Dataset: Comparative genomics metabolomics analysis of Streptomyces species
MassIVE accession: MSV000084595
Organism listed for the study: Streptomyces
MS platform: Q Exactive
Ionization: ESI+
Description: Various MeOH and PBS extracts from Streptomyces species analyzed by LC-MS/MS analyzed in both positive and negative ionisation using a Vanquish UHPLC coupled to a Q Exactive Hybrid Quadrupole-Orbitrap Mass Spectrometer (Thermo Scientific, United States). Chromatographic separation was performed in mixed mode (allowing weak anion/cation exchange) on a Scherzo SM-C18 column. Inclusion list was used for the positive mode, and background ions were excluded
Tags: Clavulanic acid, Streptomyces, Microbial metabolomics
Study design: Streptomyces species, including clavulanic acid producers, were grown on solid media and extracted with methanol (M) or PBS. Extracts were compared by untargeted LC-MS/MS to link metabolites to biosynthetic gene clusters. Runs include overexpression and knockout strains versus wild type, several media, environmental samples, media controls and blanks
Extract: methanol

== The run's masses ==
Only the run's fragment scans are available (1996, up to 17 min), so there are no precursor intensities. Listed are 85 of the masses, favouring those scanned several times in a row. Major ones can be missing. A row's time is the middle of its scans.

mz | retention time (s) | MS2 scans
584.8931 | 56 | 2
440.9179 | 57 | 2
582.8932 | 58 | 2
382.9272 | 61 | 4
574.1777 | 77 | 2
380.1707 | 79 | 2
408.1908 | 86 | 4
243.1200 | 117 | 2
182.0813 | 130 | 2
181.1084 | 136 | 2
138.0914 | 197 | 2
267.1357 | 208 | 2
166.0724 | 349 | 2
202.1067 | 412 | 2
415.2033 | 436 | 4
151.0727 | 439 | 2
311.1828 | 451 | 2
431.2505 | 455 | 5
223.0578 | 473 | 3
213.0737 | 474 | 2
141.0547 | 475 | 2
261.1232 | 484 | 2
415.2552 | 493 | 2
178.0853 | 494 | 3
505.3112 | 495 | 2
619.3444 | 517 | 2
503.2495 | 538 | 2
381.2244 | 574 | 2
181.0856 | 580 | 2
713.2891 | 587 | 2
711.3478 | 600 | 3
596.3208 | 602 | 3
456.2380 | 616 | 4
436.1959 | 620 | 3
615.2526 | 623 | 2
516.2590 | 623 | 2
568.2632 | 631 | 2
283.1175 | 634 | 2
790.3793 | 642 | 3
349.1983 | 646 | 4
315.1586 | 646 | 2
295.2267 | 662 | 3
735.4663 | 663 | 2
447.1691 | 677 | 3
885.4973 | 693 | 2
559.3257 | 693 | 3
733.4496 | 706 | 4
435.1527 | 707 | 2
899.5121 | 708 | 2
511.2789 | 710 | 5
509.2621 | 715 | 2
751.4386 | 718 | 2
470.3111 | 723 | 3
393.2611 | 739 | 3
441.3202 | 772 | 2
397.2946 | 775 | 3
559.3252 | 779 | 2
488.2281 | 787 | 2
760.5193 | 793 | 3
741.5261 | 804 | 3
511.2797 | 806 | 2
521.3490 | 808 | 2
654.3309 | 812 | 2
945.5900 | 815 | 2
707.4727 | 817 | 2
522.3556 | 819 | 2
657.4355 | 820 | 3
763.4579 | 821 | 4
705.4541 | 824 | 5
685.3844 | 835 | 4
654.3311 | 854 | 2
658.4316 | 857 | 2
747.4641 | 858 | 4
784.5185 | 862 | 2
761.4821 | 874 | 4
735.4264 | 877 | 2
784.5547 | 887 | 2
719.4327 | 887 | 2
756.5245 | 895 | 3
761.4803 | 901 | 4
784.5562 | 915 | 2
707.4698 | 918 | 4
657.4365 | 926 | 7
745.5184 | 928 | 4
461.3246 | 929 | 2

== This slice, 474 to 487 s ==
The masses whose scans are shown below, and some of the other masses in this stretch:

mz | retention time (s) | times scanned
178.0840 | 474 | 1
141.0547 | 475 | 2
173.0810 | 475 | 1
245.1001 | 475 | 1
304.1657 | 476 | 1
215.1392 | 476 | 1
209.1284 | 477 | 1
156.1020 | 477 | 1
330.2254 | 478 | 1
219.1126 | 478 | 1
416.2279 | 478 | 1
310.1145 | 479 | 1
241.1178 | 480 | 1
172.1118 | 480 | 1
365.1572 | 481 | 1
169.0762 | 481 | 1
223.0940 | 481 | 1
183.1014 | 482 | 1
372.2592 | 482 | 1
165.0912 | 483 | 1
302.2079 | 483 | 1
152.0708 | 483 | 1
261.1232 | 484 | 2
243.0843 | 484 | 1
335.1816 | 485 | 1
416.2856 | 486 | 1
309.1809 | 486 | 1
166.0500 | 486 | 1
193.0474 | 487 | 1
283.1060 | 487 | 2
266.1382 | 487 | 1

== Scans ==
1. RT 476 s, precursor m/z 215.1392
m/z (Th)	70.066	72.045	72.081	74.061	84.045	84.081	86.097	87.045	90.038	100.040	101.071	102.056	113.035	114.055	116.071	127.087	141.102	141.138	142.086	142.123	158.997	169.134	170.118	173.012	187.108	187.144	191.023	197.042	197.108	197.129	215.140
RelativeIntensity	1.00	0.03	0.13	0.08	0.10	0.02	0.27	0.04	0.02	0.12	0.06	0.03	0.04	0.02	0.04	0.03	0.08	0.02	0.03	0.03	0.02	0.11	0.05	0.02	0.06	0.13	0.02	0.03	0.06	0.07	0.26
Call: Ion C10H19N2O3+, likely [M+H]+ of C10H18N2O3; structure open. (p = 0.88). Class: Carboxylic acids and derivatives.
Assigned peaks:
  70.066 = C4H8N+
  72.081 = C4H10N+
  74.061 = C3H8NO+
  84.045 = C4H6NO+
  86.097 = C5H12N+
  100.040 = C4H6NO2+
  101.071 = C4H9N2O+
  113.035 = C4H5N2O2+
  141.102 = C7H13N2O+
  169.134 = C9H17N2O+
  170.118 = C9H16NO2+
  187.108 = C8H15N2O3+
  187.144 = C9H19N2O2+
  197.129 = C10H17N2O2+
  215.140 = C10H19N2O3+ precursor
Candidates for C10H18N2O3 [M+H]+, with the chance of each:
  H-Pro-Val-OH, CC(C)C(NC(=O)C1CCCN1)C(=O)O (11%)
  not listed (89%)

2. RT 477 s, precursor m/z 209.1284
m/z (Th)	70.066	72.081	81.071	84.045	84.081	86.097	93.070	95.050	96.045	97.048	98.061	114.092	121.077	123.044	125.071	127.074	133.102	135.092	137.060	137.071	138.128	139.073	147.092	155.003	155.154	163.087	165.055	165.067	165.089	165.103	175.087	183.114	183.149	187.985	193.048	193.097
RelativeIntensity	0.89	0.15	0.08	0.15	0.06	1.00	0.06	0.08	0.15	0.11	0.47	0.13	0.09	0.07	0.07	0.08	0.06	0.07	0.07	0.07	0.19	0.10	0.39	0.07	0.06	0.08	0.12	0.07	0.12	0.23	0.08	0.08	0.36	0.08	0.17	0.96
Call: Best ion formula, uncertain: C11H17N2O2+. A better scan would help confirm this. (p = 0.80).
Assigned peaks:
  70.066 = C4H8N+
  72.081 = C4H10N+
  81.071 = C6H9+
  84.045 = C4H6NO+
  84.081 = C5H10N+
  86.097 = C5H12N+
  93.070 = C7H9+
  95.050 = C6H7O+
  96.045 = C5H6NO+
  98.061 = C5H8NO+
  114.092 = C6H12NO+
  121.077 = C7H9N2+
  123.044 = C7H7O2+
  125.071 = C6H9N2O+
  133.102 = C10H13+
  135.092 = C8H11N2+
  137.060 = C8H9O2+
  137.071 = C7H9N2O+
  138.128 = C9H16N+
  147.092 = C9H11N2+
  163.087 = C9H11N2O+
  165.067 = C8H9N2O2+
  165.103 = C9H13N2O+
  175.087 = C10H11N2O+
  183.114 = C9H15N2O2+
  193.097 = C10H13N2O2+

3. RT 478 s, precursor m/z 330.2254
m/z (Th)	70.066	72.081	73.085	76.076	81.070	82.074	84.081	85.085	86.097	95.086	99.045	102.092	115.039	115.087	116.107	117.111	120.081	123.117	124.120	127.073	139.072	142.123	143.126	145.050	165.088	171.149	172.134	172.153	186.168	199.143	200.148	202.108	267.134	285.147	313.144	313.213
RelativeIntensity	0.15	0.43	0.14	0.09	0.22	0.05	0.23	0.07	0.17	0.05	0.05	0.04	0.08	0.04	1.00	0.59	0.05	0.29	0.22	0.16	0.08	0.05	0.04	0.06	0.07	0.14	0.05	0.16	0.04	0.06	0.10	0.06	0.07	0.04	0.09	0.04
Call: Low-mass fragments fit 171.149 C9H19N2O+, 123.117 C9H15+, 116.107 C6H14NO+, 115.039 C5H7O3+, 86.097 C5H12N+, 84.081 C5H10N+, 81.070 C6H9+, 76.076 C3H10NO+, 72.081 C4H10N+.

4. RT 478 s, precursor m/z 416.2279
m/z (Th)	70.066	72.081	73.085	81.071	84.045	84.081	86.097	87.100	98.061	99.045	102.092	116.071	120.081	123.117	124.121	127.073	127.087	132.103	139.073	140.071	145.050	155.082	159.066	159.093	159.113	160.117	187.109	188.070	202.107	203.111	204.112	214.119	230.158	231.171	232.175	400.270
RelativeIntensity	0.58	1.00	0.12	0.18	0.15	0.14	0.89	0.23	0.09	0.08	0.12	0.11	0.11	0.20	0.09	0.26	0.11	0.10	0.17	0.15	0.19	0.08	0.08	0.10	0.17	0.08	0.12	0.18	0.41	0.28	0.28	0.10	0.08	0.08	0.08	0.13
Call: Best ion formula, uncertain: C20H34NO8+. (p = 0.60).
Assigned peaks:
  70.066 = C4H8N+
  72.081 = C4H10N+
  81.071 = C6H9+
  84.045 = C4H6NO+
  84.081 = C5H10N+
  86.097 = C5H12N+
  98.061 = C5H8NO+
  99.045 = C5H7O2+
  102.092 = C5H12NO+
  116.071 = C5H10NO2+
  120.081 = C8H10N+
  123.117 = C9H15+
  132.103 = C6H14NO2+
  140.071 = C7H10NO2+
  145.050 = C6H9O4+
  159.066 = C7H11O4+
  202.107 = C9H16NO4+

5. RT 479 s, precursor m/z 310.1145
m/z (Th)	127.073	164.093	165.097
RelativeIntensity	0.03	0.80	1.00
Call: Best ion formula, uncertain: C12H16N5O5+.

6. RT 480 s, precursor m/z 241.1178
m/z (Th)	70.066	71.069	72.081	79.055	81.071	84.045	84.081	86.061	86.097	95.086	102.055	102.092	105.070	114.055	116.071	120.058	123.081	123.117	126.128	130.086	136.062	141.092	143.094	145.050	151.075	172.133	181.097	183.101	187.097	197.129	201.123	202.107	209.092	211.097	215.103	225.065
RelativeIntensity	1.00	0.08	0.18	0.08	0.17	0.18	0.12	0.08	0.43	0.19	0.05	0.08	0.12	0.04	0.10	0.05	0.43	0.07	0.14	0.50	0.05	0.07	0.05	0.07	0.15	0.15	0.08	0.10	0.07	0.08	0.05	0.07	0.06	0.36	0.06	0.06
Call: Best ion formula, uncertain: C11H17N2O4+. (p = 0.78).
Assigned peaks:
  70.066 = C4H8N+
  72.081 = C4H10N+
  79.055 = C6H7+
  81.071 = C6H9+
  84.045 = C4H6NO+
  84.081 = C5H10N+
  86.061 = C4H8NO+
  86.097 = C5H12N+
  95.086 = C7H11+
  102.055 = C4H8NO2+
  102.092 = C5H12NO+
  105.070 = C8H9+
  114.055 = C5H8NO2+
  116.071 = C5H10NO2+
  123.081 = C8H11O+
  123.117 = C9H15+
  126.128 = C8H16N+
  130.086 = C6H12NO2+
  141.092 = C8H13O2+
  145.050 = C6H9O4+
  151.075 = C9H11O2+
  181.097 = C9H13N2O2+
  187.097 = C9H15O4+
  197.129 = C10H17N2O2+
  202.107 = C9H16NO4+
  209.092 = C10H13N2O3+
  215.103 = C9H15N2O4+

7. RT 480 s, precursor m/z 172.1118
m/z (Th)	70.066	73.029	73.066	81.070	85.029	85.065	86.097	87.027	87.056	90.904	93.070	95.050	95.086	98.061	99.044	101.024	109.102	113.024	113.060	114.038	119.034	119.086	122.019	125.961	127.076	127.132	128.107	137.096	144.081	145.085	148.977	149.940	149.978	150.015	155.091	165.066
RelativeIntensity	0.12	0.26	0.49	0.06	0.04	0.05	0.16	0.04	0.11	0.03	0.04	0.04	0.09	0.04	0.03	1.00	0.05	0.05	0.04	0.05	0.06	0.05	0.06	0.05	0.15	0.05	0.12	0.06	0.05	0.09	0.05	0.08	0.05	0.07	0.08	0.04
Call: Low-mass fragments fit 119.086 C9H11+, 109.102 C8H13+, 101.024 C4H5O3+, 95.086 C7H11+, 81.070 C6H9+.

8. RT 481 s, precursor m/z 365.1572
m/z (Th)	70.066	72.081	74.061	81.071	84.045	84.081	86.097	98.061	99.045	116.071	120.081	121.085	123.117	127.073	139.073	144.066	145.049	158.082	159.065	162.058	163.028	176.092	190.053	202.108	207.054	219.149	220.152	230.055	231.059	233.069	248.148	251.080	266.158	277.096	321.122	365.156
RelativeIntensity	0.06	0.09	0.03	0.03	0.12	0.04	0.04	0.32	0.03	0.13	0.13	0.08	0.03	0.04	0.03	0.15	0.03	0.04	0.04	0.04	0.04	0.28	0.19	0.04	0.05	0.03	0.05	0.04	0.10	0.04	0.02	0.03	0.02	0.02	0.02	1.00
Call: Best ion formula, uncertain: C15H21N6O5+. The call may need more than this one scan. (p = 0.58).
Assigned peaks:
  70.066 = C4H8N+
  72.081 = C4H10N+
  74.061 = C3H8NO+
  81.071 = C6H9+
  84.045 = C4H6NO+
  84.081 = C5H10N+
  86.097 = C5H12N+
  98.061 = C5H8NO+
  99.045 = C5H7O2+
  116.071 = C5H10NO2+
  120.081 = C8H10N+
  123.117 = C9H15+
  144.066 = C6H10NO3+
  145.049 = C6H9O4+
  158.082 = C7H12NO3+
  159.065 = C7H11O4+
  176.092 = C7H14NO4+
  202.108 = C9H16NO4+
  207.054 = C10H9NO4+•
  219.149 = C13H19N2O+
  230.055 = C9H6N6O2+•
  365.156 = C15H21N6O5+ precursor

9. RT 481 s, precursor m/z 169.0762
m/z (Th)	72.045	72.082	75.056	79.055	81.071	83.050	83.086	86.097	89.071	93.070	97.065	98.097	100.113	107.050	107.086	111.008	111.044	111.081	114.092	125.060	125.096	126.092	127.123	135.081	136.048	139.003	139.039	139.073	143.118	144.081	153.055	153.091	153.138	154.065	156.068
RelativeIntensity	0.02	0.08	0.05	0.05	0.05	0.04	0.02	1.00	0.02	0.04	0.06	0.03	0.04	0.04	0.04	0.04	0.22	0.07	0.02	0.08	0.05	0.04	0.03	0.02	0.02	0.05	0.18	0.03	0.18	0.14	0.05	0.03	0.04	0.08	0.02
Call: Low-mass fragments fit 86.097 C5H12N+, 75.056 C2H7N2O+.

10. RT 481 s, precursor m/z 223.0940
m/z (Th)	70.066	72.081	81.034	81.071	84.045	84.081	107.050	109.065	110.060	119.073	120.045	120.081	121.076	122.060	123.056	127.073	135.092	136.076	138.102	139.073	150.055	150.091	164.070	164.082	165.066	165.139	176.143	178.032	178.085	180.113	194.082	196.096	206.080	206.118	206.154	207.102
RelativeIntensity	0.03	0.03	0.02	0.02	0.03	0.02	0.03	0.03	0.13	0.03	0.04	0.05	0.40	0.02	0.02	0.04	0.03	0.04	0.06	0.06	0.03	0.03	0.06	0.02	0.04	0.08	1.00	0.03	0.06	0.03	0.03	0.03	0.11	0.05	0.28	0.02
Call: Best ion formula, uncertain: C10H16NaO4+. A better scan would help confirm this. Much of the strong signal is not assigned to this ion.

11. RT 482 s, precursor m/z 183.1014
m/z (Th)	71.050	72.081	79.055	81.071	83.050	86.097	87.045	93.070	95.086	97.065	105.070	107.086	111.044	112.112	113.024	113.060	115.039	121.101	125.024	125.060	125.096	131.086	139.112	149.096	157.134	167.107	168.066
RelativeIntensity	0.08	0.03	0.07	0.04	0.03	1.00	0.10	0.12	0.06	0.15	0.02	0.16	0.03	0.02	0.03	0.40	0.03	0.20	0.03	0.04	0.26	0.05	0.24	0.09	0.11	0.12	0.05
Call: Precursor loses CO2 to 139.112. Low-mass fragments fit 149.096 C10H13O+, 139.112 C9H15O+, 125.096 C8H13O+, 121.101 C9H13+, 113.060 C6H9O2+, 107.086 C8H11+, 97.065 C6H9O+, 95.086 C7H11+, 93.070 C7H9+, 87.045 C4H7O2+, 79.055 C6H7+, 71.050 C4H7O+.

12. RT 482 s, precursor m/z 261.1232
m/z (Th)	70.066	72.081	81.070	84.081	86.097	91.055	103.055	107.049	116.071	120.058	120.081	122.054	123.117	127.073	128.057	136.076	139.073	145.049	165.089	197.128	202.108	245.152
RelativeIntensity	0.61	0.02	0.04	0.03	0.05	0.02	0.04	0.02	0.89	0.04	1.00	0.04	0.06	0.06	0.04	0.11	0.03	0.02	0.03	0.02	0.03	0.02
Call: [M+H]+ of C14H16N2O3; probably cyclo(tyrosyl-prolyl), O=C1NC(Cc2ccc(O)cc2)C(=O)N2CCCC12 or a near isomer. (p = 0.71). Class: Carboxylic acids and derivatives.
Assigned peaks:
  70.066 = C4H8N+
  81.070 = C6H9+
  86.097 = C5H12N+
  116.071 = C5H10NO2+
  120.081 = C8H10N+
  136.076 = C8H10NO+

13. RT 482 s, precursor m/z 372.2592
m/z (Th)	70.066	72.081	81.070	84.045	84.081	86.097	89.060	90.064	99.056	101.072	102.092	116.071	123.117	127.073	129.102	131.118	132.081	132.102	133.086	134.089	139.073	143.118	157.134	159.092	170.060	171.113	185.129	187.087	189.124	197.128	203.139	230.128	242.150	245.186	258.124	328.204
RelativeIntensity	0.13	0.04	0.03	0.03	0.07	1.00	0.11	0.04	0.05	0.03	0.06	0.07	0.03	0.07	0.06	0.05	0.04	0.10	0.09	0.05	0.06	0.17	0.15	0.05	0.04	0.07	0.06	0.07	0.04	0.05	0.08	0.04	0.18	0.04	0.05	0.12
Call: Low-mass fragments fit 171.113 C8H15N2O2+, 159.092 C10H11N2+, 157.134 C8H17N2O+, 143.118 C7H15N2O+, 133.086 C6H13O3+, 132.102 C6H14NO2+, 131.118 C6H15N2O+, 129.102 C6H13N2O+, 116.071 C5H10NO2+, 102.092 C5H12NO+, 99.056 C4H7N2O+, 89.060 C4H9O2+, 86.097 C5H12N+, 84.081 C5H10N+.

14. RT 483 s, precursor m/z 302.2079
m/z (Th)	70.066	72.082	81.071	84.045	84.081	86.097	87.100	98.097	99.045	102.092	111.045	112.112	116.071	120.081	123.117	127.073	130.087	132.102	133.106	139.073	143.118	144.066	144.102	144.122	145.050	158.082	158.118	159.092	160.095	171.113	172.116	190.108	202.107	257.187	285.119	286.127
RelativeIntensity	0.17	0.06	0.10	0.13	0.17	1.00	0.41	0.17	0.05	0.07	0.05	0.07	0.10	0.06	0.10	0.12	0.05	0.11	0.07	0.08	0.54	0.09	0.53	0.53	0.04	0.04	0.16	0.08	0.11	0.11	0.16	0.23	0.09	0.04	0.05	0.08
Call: Ion C14H28N3O4+, likely [M+H]+ of C14H27N3O4; structure open. A better scan would help confirm this. (p = 0.75).
Assigned peaks:
  70.066 = C4H8N+
  72.082 = C4H10N+
  81.071 = C6H9+
  84.045 = C4H6NO+
  84.081 = C5H10N+
  86.097 = C5H12N+
  98.097 = C6H12N+
  99.045 = C5H7O2+
  102.092 = C5H12NO+
  111.045 = C6H7O2+
  112.112 = C7H14N+
  116.071 = C5H10NO2+
  120.081 = C8H10N+
  123.117 = C9H15+
  130.087 = C6H12NO2+
  132.102 = C6H14NO2+
  143.118 = C7H15N2O+
  144.066 = C6H10NO3+
  144.102 = C7H14NO2+
  145.050 = C6H9O4+
  158.082 = C7H12NO3+
  158.118 = C8H16NO2+
  159.092 = C10H11N2+
  171.113 = C8H15N2O2+
  190.108 = C8H16NO4+
  202.107 = C9H16NO4+

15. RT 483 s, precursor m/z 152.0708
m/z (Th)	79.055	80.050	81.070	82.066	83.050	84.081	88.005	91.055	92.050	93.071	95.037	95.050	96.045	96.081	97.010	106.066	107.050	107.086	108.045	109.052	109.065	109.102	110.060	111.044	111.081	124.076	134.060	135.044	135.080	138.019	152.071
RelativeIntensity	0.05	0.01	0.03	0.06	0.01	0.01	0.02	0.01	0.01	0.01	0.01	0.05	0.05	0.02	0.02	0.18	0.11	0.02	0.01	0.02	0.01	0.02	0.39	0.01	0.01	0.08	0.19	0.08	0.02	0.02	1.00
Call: Composition C8H10NO2+; not identified further. (p = 0.99).
Assigned peaks:
  79.055 = C6H7+
  81.070 = C6H9+
  82.066 = C5H8N+
  95.050 = C6H7O+
  96.045 = C5H6NO+
  96.081 = C6H10N+
  106.066 = C7H8N+
  107.050 = C7H7O+
  110.060 = C6H8NO+
  124.076 = C7H10NO+
  134.060 = C8H8NO+
  135.044 = C8H7O2+
  152.071 = C8H10NO2+ precursor

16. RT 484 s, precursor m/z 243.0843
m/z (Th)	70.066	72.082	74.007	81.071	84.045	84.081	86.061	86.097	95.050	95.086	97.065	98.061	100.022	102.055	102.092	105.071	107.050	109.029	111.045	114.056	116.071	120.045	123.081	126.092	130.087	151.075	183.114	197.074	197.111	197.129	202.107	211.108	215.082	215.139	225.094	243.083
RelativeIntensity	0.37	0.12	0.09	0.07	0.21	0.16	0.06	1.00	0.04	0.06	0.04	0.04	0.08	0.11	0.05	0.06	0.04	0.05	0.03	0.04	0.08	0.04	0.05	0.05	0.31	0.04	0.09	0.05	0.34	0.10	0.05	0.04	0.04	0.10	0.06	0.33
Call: Low-mass fragments fit 105.071 C8H9+, 102.055 C4H8NO2+, 86.061 C4H8NO+, 84.081 C5H10N+, 84.045 C4H6NO+, 81.071 C6H9+.

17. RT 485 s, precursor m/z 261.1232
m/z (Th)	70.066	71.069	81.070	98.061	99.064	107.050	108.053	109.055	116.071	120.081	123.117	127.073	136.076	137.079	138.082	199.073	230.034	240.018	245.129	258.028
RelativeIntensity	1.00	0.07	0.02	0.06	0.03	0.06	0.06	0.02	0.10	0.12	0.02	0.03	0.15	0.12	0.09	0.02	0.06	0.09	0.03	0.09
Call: [M+H]+ of C14H16N2O3; a weak lead is cyclo(tyrosyl-prolyl), O=C1NC(Cc2ccc(O)cc2)C(=O)N2CCCC12 or something close to it. (p = 0.69). Class: Carboxylic acids and derivatives.
Assigned peaks:
  70.066 = C4H8N+
  98.061 = C5H8NO+
  107.050 = C7H7O+
  116.071 = C5H10NO2+
  120.081 = C8H10N+
  136.076 = C8H10NO+
Candidates for C14H16N2O3 [M+H]+, with the chance of each:
  cyclo(tyrosyl-prolyl), O=C1NC(Cc2ccc(O)cc2)C(=O)N2CCCC12 (35%)
  O=C1NC(Cc2ccccc2O)C(=O)N2CCCC12 (in silico) (3%)
  not listed (62%)

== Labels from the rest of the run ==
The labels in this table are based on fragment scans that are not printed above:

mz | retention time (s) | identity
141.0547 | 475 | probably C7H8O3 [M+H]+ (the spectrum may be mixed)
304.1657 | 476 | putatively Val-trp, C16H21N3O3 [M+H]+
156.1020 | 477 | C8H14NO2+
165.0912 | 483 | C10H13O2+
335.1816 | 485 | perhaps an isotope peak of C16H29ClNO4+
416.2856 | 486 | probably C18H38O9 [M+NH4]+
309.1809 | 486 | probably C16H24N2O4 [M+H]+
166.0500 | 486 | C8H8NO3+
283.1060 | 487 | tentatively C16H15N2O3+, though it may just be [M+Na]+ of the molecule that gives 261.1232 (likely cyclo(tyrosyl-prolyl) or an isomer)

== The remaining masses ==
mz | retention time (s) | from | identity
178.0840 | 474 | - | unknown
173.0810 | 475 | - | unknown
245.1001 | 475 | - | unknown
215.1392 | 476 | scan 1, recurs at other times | probably C10H18N2O3 [M+H]+ (perhaps background, or a peak's tail)
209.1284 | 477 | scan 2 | tentatively C11H17N2O2+
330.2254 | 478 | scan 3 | unknown
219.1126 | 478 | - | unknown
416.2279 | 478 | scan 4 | tentatively C20H34NO8+
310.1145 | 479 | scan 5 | tentatively C12H16N5O5+
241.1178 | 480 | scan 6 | tentatively C11H17N2O4+
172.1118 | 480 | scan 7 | unknown
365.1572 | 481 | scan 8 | tentatively C15H21N6O5+
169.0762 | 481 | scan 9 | unknown
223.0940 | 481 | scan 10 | tentatively C10H16NaO4+ (the spectrum may be mixed)
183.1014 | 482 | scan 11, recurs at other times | unknown (perhaps background, or a peak's tail)
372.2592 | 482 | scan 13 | unknown
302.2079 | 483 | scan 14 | probably C14H27N3O4 [M+H]+
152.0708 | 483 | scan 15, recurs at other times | C8H10NO2+ (perhaps background, or a peak's tail)
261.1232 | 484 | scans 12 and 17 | likely cyclo(tyrosyl-prolyl) or an isomer, C14H16N2O3 [M+H]+
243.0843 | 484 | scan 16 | unknown
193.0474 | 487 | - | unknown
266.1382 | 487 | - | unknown